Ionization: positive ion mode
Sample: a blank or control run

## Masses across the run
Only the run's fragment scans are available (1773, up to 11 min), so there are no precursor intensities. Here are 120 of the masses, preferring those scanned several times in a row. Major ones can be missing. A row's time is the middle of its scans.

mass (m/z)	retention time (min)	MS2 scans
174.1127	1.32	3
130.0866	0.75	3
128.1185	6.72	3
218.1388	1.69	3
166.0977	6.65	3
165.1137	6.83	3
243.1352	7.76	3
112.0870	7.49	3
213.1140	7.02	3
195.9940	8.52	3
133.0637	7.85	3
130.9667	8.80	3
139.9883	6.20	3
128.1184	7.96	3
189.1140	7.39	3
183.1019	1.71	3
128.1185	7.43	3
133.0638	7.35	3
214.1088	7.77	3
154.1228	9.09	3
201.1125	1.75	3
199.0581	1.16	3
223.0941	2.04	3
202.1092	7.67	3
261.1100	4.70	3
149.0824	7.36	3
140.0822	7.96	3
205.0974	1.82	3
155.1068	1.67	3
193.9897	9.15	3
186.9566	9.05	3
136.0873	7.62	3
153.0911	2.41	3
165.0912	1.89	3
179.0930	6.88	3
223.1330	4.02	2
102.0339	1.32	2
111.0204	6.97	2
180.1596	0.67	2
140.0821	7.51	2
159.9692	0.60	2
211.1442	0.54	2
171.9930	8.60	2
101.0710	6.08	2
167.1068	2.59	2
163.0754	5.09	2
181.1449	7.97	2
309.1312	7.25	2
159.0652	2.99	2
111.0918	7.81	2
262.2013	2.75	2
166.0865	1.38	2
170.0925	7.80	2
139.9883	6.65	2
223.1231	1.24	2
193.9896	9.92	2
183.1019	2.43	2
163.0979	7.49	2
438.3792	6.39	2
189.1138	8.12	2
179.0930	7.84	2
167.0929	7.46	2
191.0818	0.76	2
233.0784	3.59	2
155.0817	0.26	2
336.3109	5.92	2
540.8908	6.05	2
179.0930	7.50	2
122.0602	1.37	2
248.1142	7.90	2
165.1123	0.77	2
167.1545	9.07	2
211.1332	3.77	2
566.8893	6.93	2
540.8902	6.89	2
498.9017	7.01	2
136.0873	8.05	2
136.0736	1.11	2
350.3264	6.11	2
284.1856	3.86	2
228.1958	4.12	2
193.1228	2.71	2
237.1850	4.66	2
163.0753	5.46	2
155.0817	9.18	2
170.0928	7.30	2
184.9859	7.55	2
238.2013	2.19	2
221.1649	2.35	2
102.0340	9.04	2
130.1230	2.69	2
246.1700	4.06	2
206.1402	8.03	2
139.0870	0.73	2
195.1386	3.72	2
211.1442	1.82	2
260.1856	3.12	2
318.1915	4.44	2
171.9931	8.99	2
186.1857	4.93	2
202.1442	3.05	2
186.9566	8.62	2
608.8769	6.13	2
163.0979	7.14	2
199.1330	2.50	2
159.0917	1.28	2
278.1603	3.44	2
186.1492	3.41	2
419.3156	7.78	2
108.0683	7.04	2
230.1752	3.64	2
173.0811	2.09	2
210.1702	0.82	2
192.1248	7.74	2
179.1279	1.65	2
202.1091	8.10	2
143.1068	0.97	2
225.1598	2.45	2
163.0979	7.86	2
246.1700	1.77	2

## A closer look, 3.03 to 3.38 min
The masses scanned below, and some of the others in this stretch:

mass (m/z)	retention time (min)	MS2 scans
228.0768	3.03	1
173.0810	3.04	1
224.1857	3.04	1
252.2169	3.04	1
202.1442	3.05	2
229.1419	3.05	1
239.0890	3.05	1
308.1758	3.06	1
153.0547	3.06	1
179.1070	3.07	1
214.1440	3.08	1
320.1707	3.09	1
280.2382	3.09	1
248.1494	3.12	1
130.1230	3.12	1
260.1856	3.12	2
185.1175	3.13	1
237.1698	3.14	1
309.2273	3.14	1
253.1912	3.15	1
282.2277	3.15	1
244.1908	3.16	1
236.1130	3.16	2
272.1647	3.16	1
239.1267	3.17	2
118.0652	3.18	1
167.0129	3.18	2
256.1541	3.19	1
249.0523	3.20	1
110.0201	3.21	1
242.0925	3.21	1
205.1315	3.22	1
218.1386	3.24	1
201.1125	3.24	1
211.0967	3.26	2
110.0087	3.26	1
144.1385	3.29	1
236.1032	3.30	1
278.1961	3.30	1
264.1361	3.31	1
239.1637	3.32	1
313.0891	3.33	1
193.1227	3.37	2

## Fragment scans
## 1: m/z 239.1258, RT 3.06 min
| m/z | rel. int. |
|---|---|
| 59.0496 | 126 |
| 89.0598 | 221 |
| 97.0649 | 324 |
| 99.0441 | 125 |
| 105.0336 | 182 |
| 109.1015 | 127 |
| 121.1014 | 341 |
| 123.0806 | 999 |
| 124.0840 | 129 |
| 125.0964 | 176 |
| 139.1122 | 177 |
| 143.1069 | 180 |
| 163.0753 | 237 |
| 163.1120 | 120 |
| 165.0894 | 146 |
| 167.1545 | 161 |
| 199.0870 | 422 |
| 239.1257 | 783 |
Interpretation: Ion formula probably C11H20NaO4+. Another ion of the same compound would help confirm this.
Assigned peaks:
  239.1257 = C11H20NaO4+ precursor
  165.0894 = C8H14NaO2+
  163.1120 = C11H15O+
  143.1069 = C8H15O2+
  139.1122 = C9H15O+
  125.0964 = C8H13O+
  123.0806 = C8H11O+
  121.1014 = C9H13+
  109.1015 = C8H13+
  105.0336 = C7H5O+
  99.0441 = C5H7O2+
  97.0649 = C6H9O+
  89.0598 = C4H9O2+
  59.0496 = C3H7O+

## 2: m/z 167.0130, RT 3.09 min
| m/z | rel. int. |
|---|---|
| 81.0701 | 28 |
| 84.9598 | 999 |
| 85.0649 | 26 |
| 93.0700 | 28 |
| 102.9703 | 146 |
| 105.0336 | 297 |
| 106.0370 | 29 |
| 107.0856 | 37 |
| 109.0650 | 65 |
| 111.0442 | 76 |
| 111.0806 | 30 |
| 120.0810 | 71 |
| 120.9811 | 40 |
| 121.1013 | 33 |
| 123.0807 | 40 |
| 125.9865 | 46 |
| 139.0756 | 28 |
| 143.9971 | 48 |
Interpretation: Reads as inorganic or metal-containing ion.

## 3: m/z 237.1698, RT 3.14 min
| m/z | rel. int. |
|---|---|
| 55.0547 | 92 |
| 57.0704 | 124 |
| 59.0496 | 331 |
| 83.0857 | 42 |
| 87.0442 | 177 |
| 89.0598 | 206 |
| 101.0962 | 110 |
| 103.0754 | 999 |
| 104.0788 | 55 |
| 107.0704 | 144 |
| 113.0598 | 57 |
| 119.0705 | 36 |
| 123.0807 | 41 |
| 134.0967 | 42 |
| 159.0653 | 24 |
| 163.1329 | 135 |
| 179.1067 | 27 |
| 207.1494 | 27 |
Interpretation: Ion C11H25O5+, likely [M+H]+ of C11H24O5; structure open.
Assigned peaks:
  163.1329 = C8H19O3+
  123.0807 = C8H11O+
  113.0598 = C6H9O2+
  107.0704 = C4H11O3+
  103.0754 = C5H11O2+
  101.0962 = C6H13O+
  89.0598 = C4H9O2+
  87.0442 = C4H7O2+
  83.0857 = C6H11+
  59.0496 = C3H7O+
  57.0704 = C4H9+
  55.0547 = C4H7+

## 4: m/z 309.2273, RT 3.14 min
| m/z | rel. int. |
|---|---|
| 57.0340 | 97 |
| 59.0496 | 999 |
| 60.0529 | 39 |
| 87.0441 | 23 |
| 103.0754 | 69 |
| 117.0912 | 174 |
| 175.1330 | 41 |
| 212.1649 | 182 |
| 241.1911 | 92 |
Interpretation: Ion C15H33O6+, likely [M+H]+ of C15H32O6; structure open.
Assigned peaks:
  175.1330 = C9H19O3+
  117.0912 = C6H13O2+
  103.0754 = C5H11O2+
  59.0496 = C3H7O+
  57.0340 = C3H5O+
Possible structures for C15H32O6 [M+H]+ (probability):
  0.28 PPG (5), CC(O)COC(C)COC(C)COC(C)COC(C)CO
  0.08 CC(O)COCC(C)OC(C)COCC(C)OC(C)CO
  0.04 CC(O)COC(C)COCC(C)OCC(C)OCC(C)O
  0.03 OCCCOCCCOCCCOCCCOCCCO
  0.57 something else

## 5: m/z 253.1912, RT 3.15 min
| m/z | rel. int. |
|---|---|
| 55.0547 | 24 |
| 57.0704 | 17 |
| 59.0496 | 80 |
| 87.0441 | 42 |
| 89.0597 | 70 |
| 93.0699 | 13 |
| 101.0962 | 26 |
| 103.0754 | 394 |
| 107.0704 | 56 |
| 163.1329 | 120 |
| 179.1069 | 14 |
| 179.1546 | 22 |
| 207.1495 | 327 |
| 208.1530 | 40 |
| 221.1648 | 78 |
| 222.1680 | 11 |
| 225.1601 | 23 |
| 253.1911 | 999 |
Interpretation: Ion formula probably C14H25N2O2+. This scan alone may not settle the call.
Assigned peaks:
  253.1911 = C14H25N2O2+ precursor
  225.1601 = C12H21N2O2+
  221.1648 = C13H21N2O+
  207.1495 = C12H19N2O+
  179.1546 = C11H19N2+
  103.0754 = C5H11O2+
  101.0962 = C6H13O+
  87.0441 = C4H7O2+
  59.0496 = C3H7O+
  57.0704 = C4H9+
  55.0547 = C4H7+

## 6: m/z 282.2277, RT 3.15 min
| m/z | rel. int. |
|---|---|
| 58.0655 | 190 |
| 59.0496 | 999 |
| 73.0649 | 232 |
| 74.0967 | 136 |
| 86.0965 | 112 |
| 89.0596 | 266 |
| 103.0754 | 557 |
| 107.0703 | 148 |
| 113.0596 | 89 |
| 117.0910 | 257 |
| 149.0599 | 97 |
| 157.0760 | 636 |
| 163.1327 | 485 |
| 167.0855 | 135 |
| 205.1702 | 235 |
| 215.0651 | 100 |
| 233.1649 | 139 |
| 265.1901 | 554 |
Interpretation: Ion formula probably C13H32NO5+. The call may need more than this one scan.
Assigned peaks:
  163.1327 = C8H19O3+
  117.0910 = C6H13O2+
  113.0596 = C6H9O2+
  107.0703 = C4H11O3+
  103.0754 = C5H11O2+
  89.0596 = C4H9O2+
  73.0649 = C4H9O+
  59.0496 = C3H7O+
Possible structures for C13H28O5 [M+NH4]+ (probability):
  0.07 3-[3-[3-(3-methoxypropoxy)propoxy]propoxy]propan-1-ol, COCCCOCCCOCCCOCCCO
  0.03 CCOCCOCCCOCCCOCCOC (in silico)
  0.90 something else

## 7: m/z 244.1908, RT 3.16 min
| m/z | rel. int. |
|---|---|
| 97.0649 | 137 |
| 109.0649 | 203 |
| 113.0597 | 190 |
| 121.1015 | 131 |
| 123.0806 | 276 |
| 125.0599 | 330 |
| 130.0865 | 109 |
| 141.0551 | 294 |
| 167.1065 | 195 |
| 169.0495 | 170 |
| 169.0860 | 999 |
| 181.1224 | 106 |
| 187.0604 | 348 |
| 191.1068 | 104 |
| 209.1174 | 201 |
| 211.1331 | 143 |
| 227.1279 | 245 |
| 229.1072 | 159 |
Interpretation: Ion formula probably C13H26NO3+. Much of the strong signal is not assigned to this ion.

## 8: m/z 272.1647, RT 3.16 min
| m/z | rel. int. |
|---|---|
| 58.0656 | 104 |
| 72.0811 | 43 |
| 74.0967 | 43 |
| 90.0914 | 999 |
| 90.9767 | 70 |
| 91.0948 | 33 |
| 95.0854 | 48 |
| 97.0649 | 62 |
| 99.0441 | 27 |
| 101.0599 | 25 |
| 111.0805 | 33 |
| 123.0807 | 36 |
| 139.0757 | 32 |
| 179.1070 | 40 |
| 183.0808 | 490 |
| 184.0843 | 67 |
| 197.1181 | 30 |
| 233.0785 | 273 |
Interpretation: Ion C17H22NO2+, likely [M+H]+ of C17H21NO2; structure open.
Assigned peaks:
  183.0808 = C13H11O+
  97.0649 = C6H9O+
  95.0854 = C7H11+
  90.0914 = C4H12NO+
  74.0967 = C4H12N+
  72.0811 = C4H10N+
  58.0656 = C3H8N+
Possible structures for C17H21NO2 [M+H]+ (probability):
  0.17 CN(C)CCOC(c1ccccc1)c1ccccc1O (in silico)
  0.83 something else

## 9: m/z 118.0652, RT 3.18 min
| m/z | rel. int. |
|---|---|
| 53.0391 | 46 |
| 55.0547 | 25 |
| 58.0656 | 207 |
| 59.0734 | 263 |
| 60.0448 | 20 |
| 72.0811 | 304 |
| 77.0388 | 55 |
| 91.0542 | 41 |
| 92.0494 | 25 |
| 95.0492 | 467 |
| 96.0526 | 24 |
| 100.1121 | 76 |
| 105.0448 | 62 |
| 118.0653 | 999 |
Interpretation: The ion is C8H8N+.

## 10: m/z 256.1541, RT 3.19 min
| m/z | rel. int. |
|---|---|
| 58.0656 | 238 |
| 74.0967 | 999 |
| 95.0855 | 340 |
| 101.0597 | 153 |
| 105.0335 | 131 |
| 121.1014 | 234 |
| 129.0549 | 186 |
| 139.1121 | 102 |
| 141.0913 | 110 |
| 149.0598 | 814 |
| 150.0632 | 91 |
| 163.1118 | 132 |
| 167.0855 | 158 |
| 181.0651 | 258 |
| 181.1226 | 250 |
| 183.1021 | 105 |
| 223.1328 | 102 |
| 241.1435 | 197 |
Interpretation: The ion is C13H22NO4+.
Assigned peaks:
  183.1021 = C10H15O3+
  181.1226 = C11H17O2+
  167.0855 = C13H11+
  163.1118 = C11H15O+
  141.0913 = C8H13O2+
  139.1121 = C9H15O+
  129.0549 = C6H9O3+
  121.1014 = C9H13+
  105.0335 = C7H5O+
  101.0597 = C5H9O2+
  95.0855 = C7H11+

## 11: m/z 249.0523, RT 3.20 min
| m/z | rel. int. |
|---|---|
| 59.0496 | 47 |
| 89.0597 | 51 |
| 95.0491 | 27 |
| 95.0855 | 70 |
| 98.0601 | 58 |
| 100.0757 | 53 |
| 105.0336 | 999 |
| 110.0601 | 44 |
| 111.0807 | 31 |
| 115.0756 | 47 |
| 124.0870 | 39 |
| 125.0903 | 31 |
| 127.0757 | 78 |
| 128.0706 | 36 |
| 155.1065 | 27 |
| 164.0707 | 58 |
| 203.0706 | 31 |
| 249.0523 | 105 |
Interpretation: Ion formula probably C11H14KO4+. This scan alone may not settle the call.
Assigned peaks:
  249.0523 = C11H14KO4+ precursor
  127.0757 = C7H11O2+
  115.0756 = C6H11O2+
  105.0336 = C7H5O+
  95.0855 = C7H11+
  89.0597 = C4H9O2+
  59.0496 = C3H7O+

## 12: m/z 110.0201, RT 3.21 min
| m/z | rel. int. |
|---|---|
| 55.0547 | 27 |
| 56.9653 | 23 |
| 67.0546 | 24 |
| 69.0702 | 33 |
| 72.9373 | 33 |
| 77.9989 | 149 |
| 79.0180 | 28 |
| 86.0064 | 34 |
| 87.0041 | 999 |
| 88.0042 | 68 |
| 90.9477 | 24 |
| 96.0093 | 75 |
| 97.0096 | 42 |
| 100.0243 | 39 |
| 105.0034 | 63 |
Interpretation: Reads as inorganic or metal-containing ion. This scan alone may not settle the call.

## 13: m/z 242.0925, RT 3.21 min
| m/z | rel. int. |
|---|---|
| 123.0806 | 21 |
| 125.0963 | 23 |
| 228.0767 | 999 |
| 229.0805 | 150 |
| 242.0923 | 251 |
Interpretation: Ion formula probably C13H12N3O2+.
Assigned peaks:
  242.0923 = C13H12N3O2+ precursor
  228.0767 = C12H10N3O2+

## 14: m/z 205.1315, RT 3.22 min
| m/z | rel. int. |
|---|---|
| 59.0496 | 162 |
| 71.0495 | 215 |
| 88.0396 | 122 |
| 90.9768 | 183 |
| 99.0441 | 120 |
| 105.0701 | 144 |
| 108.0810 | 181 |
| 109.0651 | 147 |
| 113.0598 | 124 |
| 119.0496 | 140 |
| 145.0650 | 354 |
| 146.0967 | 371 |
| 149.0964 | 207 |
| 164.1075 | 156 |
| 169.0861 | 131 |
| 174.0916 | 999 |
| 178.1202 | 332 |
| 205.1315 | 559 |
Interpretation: The ion is C10H18N2NaO+. Another ion of the same compound would help confirm this.

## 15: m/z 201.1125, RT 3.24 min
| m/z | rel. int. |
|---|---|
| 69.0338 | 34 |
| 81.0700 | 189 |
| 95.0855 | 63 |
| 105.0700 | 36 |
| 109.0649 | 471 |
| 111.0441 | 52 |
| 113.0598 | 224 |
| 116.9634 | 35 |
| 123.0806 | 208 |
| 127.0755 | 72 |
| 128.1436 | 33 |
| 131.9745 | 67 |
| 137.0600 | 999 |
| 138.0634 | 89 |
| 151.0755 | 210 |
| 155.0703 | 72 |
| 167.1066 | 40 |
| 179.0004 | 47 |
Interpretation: The ion is C10H17O4+.
Assigned peaks:
  155.0703 = C8H11O3+
  151.0755 = C9H11O2+
  137.0600 = C8H9O2+
  127.0755 = C7H11O2+
  123.0806 = C8H11O+
  113.0598 = C6H9O2+
  111.0441 = C6H7O2+
  109.0649 = C7H9O+
  95.0855 = C7H11+
  81.0700 = C6H9+

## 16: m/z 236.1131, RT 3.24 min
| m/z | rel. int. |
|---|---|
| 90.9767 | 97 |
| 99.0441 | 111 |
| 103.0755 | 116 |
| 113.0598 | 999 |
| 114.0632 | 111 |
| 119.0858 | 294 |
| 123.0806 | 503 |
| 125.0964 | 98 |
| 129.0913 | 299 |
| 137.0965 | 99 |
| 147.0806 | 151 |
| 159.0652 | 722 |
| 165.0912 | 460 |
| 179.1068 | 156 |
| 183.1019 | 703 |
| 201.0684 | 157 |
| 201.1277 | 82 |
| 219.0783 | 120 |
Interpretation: Ion formula probably C9H18NO6+.
Assigned peaks:
  159.0652 = C7H11O4+
  129.0913 = C7H13O2+
  125.0964 = C8H13O+
  123.0806 = C8H11O+
  113.0598 = C6H9O2+
  103.0755 = C5H11O2+
  99.0441 = C5H7O2+

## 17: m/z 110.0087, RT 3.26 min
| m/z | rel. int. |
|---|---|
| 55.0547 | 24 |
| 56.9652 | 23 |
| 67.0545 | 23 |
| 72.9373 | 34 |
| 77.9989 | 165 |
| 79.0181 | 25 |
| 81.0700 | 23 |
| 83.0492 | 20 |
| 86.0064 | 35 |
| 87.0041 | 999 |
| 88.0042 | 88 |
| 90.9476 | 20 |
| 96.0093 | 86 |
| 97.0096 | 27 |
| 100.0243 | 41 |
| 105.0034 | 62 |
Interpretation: Probably not a sample metabolite as such: magnesium adduct ion, MgC3H4NO2+.

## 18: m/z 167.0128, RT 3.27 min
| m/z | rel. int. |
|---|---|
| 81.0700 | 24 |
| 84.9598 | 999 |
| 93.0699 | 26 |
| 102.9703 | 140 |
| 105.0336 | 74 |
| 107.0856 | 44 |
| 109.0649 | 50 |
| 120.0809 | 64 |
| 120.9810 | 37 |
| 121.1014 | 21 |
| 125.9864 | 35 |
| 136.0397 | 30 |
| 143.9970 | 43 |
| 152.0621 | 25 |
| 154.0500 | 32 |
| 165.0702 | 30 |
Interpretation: Probably not a sample metabolite as such: calcium adduct ion, CaC5H7N2O2+.

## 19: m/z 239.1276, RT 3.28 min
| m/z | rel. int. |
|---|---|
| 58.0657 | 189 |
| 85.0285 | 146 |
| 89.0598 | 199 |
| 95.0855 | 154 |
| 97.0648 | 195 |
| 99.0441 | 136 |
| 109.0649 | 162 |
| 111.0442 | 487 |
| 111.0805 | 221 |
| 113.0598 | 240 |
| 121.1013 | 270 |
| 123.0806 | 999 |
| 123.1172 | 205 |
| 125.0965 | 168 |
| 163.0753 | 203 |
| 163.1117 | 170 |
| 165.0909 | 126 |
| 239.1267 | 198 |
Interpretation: Ion C13H19O4+, likely [M+H]+ of C13H18O4; structure open.
Assigned peaks:
  239.1267 = C13H19O4+ precursor
  165.0909 = C10H13O2+
  163.1117 = C11H15O+
  163.0753 = C10H11O2+
  125.0965 = C8H13O+
  123.1172 = C9H15+
  123.0806 = C8H11O+
  121.1013 = C9H13+
  113.0598 = C6H9O2+
  111.0805 = C7H11O+
  111.0442 = C6H7O2+
  109.0649 = C7H9O+
  99.0441 = C5H7O2+
  97.0648 = C6H9O+
  95.0855 = C7H11+
  89.0598 = C4H9O2+
  85.0285 = C4H5O2+

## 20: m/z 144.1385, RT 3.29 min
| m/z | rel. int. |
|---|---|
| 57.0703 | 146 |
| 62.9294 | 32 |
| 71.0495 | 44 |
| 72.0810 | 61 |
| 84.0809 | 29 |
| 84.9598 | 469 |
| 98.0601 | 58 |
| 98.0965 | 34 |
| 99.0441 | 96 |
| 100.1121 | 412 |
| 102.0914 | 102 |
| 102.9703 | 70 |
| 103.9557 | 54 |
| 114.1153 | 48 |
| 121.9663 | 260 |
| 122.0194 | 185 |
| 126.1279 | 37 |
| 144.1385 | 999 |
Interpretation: Ion C8H18NO+, likely [M+H]+ of C8H17NO; structure open.

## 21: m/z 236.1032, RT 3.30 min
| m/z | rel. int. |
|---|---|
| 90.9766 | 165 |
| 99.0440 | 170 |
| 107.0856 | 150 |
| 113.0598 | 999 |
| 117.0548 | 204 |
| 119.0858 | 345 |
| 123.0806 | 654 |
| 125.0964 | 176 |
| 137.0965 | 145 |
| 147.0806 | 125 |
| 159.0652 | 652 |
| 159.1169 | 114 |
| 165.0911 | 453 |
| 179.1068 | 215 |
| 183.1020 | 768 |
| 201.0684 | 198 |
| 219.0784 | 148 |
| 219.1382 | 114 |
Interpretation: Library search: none. No formula scored well. Small ions: 159.1169 C12H15+, 137.0965 C9H13O+, 125.0964 C8H13O+, 123.0806 C8H11O+, 119.0858 C9H11+, 117.0548 C5H9O3+, 113.0598 C6H9O2+, 107.0856 C8H11+, 99.0440 C5H7O2+.

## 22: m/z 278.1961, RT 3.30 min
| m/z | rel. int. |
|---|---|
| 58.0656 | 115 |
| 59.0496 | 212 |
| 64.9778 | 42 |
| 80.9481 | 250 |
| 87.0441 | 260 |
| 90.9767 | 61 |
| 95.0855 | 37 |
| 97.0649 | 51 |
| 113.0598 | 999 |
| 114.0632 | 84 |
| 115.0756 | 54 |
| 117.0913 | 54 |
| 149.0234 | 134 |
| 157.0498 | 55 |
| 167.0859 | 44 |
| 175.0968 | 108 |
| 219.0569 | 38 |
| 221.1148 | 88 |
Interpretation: Ion formula probably C13H28NO5+. Another ion of the same compound would help confirm this.
Assigned peaks:
  175.0968 = C8H15O4+
  117.0913 = C6H13O2+
  115.0756 = C6H11O2+
  113.0598 = C6H9O2+
  97.0649 = C6H9O+
  87.0441 = C4H7O2+
  59.0496 = C3H7O+
  58.0656 = C3H8N+

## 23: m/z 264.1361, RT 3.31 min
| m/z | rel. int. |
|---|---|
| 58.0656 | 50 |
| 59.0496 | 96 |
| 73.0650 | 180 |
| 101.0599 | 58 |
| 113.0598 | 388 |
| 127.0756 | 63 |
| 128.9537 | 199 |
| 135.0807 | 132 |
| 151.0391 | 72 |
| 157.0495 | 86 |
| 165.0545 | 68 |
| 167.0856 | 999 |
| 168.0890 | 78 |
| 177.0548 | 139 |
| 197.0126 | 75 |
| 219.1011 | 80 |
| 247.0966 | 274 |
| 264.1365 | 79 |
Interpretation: Ion C16H19NNaO+, likely [M+Na]+ of C16H19NO; structure open. Another ion of the same compound would help confirm this.
Assigned peaks:
  264.1365 = C16H19NNaO+ precursor
  177.0548 = C11H8NNa+•
  167.0856 = C13H11+
  135.0807 = C9H11O+
  73.0650 = C4H9O+
  59.0496 = C3H7O+
  58.0656 = C3H8N+

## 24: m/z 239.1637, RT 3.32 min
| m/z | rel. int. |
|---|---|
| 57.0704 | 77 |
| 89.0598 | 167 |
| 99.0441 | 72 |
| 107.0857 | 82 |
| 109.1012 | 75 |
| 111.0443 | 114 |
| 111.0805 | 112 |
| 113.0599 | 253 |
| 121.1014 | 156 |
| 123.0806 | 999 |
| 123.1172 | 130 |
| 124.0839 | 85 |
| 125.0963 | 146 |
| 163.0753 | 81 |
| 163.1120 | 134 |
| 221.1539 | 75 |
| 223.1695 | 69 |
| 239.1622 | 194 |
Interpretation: Ion C14H23O3+, likely [M+H]+ of C14H22O3; structure open.
Assigned peaks:
  239.1622 = C14H23O3+ precursor
  221.1539 = C14H21O2+
  163.1120 = C11H15O+
  125.0963 = C8H13O+
  123.1172 = C9H15+
  123.0806 = C8H11O+
  121.1014 = C9H13+
  113.0599 = C6H9O2+
  111.0805 = C7H11O+
  111.0443 = C6H7O2+
  109.1012 = C8H13+
  107.0857 = C8H11+
  99.0441 = C5H7O2+
  57.0704 = C4H9+

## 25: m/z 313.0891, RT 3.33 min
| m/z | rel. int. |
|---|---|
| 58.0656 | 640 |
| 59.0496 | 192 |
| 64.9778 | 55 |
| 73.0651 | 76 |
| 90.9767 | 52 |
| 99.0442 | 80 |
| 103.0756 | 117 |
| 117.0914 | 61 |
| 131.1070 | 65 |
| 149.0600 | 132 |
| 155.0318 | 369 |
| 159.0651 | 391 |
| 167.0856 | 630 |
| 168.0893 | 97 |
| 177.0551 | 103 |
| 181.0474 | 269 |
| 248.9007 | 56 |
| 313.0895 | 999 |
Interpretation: Ion C12H18NaO8+, likely [M+Na]+ of C12H18O8; structure open. Another ion of the same compound would help confirm this.
Assigned peaks:
  313.0895 = C12H18NaO8+ precursor
  181.0474 = C7H10NaO4+
  177.0551 = C10H9O3+
  159.0651 = C7H11O4+
  155.0318 = C5H8NaO4+
  149.0600 = C9H9O2+
  131.1070 = C7H15O2+
  117.0914 = C6H13O2+
  103.0756 = C5H11O2+
  99.0442 = C5H7O2+
  73.0651 = C4H9O+
  59.0496 = C3H7O+

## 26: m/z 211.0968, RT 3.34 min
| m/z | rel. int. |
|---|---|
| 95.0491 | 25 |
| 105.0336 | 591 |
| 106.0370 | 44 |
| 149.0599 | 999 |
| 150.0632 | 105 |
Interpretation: Ion C11H15O4+, likely [M+H]+ of C11H14O4; structure open.
Assigned peaks:
  149.0599 = C9H9O2+
  105.0336 = C7H5O+
Possible structures for C11H14O4 [M+H]+ (probability):
  0.54 2-(2-Hydroxyethoxy)ethyl benzoate, O=C(OCCOCCO)c1ccccc1
  0.46 something else

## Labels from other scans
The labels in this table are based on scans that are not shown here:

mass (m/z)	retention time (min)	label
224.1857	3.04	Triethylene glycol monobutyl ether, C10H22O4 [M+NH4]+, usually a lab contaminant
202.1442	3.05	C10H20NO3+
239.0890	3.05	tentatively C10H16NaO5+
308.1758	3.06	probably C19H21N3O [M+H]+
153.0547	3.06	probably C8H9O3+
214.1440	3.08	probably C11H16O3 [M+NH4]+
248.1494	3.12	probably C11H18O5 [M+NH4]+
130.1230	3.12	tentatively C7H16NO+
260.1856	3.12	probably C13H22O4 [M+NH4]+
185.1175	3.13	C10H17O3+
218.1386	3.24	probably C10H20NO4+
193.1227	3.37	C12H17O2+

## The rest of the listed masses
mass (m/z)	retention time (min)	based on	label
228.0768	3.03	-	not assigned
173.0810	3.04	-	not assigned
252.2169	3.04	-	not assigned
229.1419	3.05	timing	probably [M+Na]+ of the molecule that gives 224.1857 (Triethylene glycol monobutyl ether), usually a lab contaminant
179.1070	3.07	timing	probably [M+H-H2O]+ of the molecule that gives 214.1440 (C11H16O3)
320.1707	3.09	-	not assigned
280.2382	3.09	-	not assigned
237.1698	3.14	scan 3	probably C11H24O5 [M+H]+
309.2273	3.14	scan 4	probably C15H32O6 [M+H]+
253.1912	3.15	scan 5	tentatively C14H25N2O2+
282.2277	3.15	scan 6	tentatively C13H32NO5+
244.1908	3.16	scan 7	tentatively C13H26NO3+ (the spectrum may be mixed)
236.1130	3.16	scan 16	tentatively C9H18NO6+
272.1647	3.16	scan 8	probably C17H21NO2 [M+H]+
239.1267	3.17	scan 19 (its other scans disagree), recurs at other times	probably C13H18O4 [M+H]+ (perhaps background, or a peak's tail)
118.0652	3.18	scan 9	probably C8H8N+
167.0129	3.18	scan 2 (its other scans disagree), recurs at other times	probably an inorganic or metal-containing ion (perhaps background, or a peak's tail)
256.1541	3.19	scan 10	C13H22NO4+
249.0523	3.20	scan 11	tentatively C11H14KO4+
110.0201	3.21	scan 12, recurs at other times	probably an inorganic or metal-containing ion (perhaps background, or a peak's tail)
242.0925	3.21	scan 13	tentatively C13H12N3O2+
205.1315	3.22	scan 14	probably C10H18N2NaO+
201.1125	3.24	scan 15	C10H17O4+
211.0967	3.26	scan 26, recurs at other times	probably C11H14O4 [M+H]+ (perhaps background, or a peak's tail)
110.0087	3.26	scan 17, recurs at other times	probably a magnesium adduct ion (perhaps background, or a peak's tail)
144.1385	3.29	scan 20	probably C8H17NO [M+H]+
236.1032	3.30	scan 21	not assigned
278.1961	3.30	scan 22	tentatively C13H28NO5+
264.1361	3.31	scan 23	probably C16H19NO [M+Na]+
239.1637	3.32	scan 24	probably C14H22O3 [M+H]+
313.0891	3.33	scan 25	probably C12H18O8 [M+Na]+

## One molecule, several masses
- At 3.04 min, 2 masses probably come from one molecule, Triethylene glycol monobutyl ether (C10H22O4), usually a lab contaminant: 224.1857 [M+NH4]+ and 229.1419 [M+Na]+.
- At 3.08 min, 2 masses probably come from one molecule, C11H16O3: 214.1440 [M+NH4]+ and 179.1070 [M+H-H2O]+.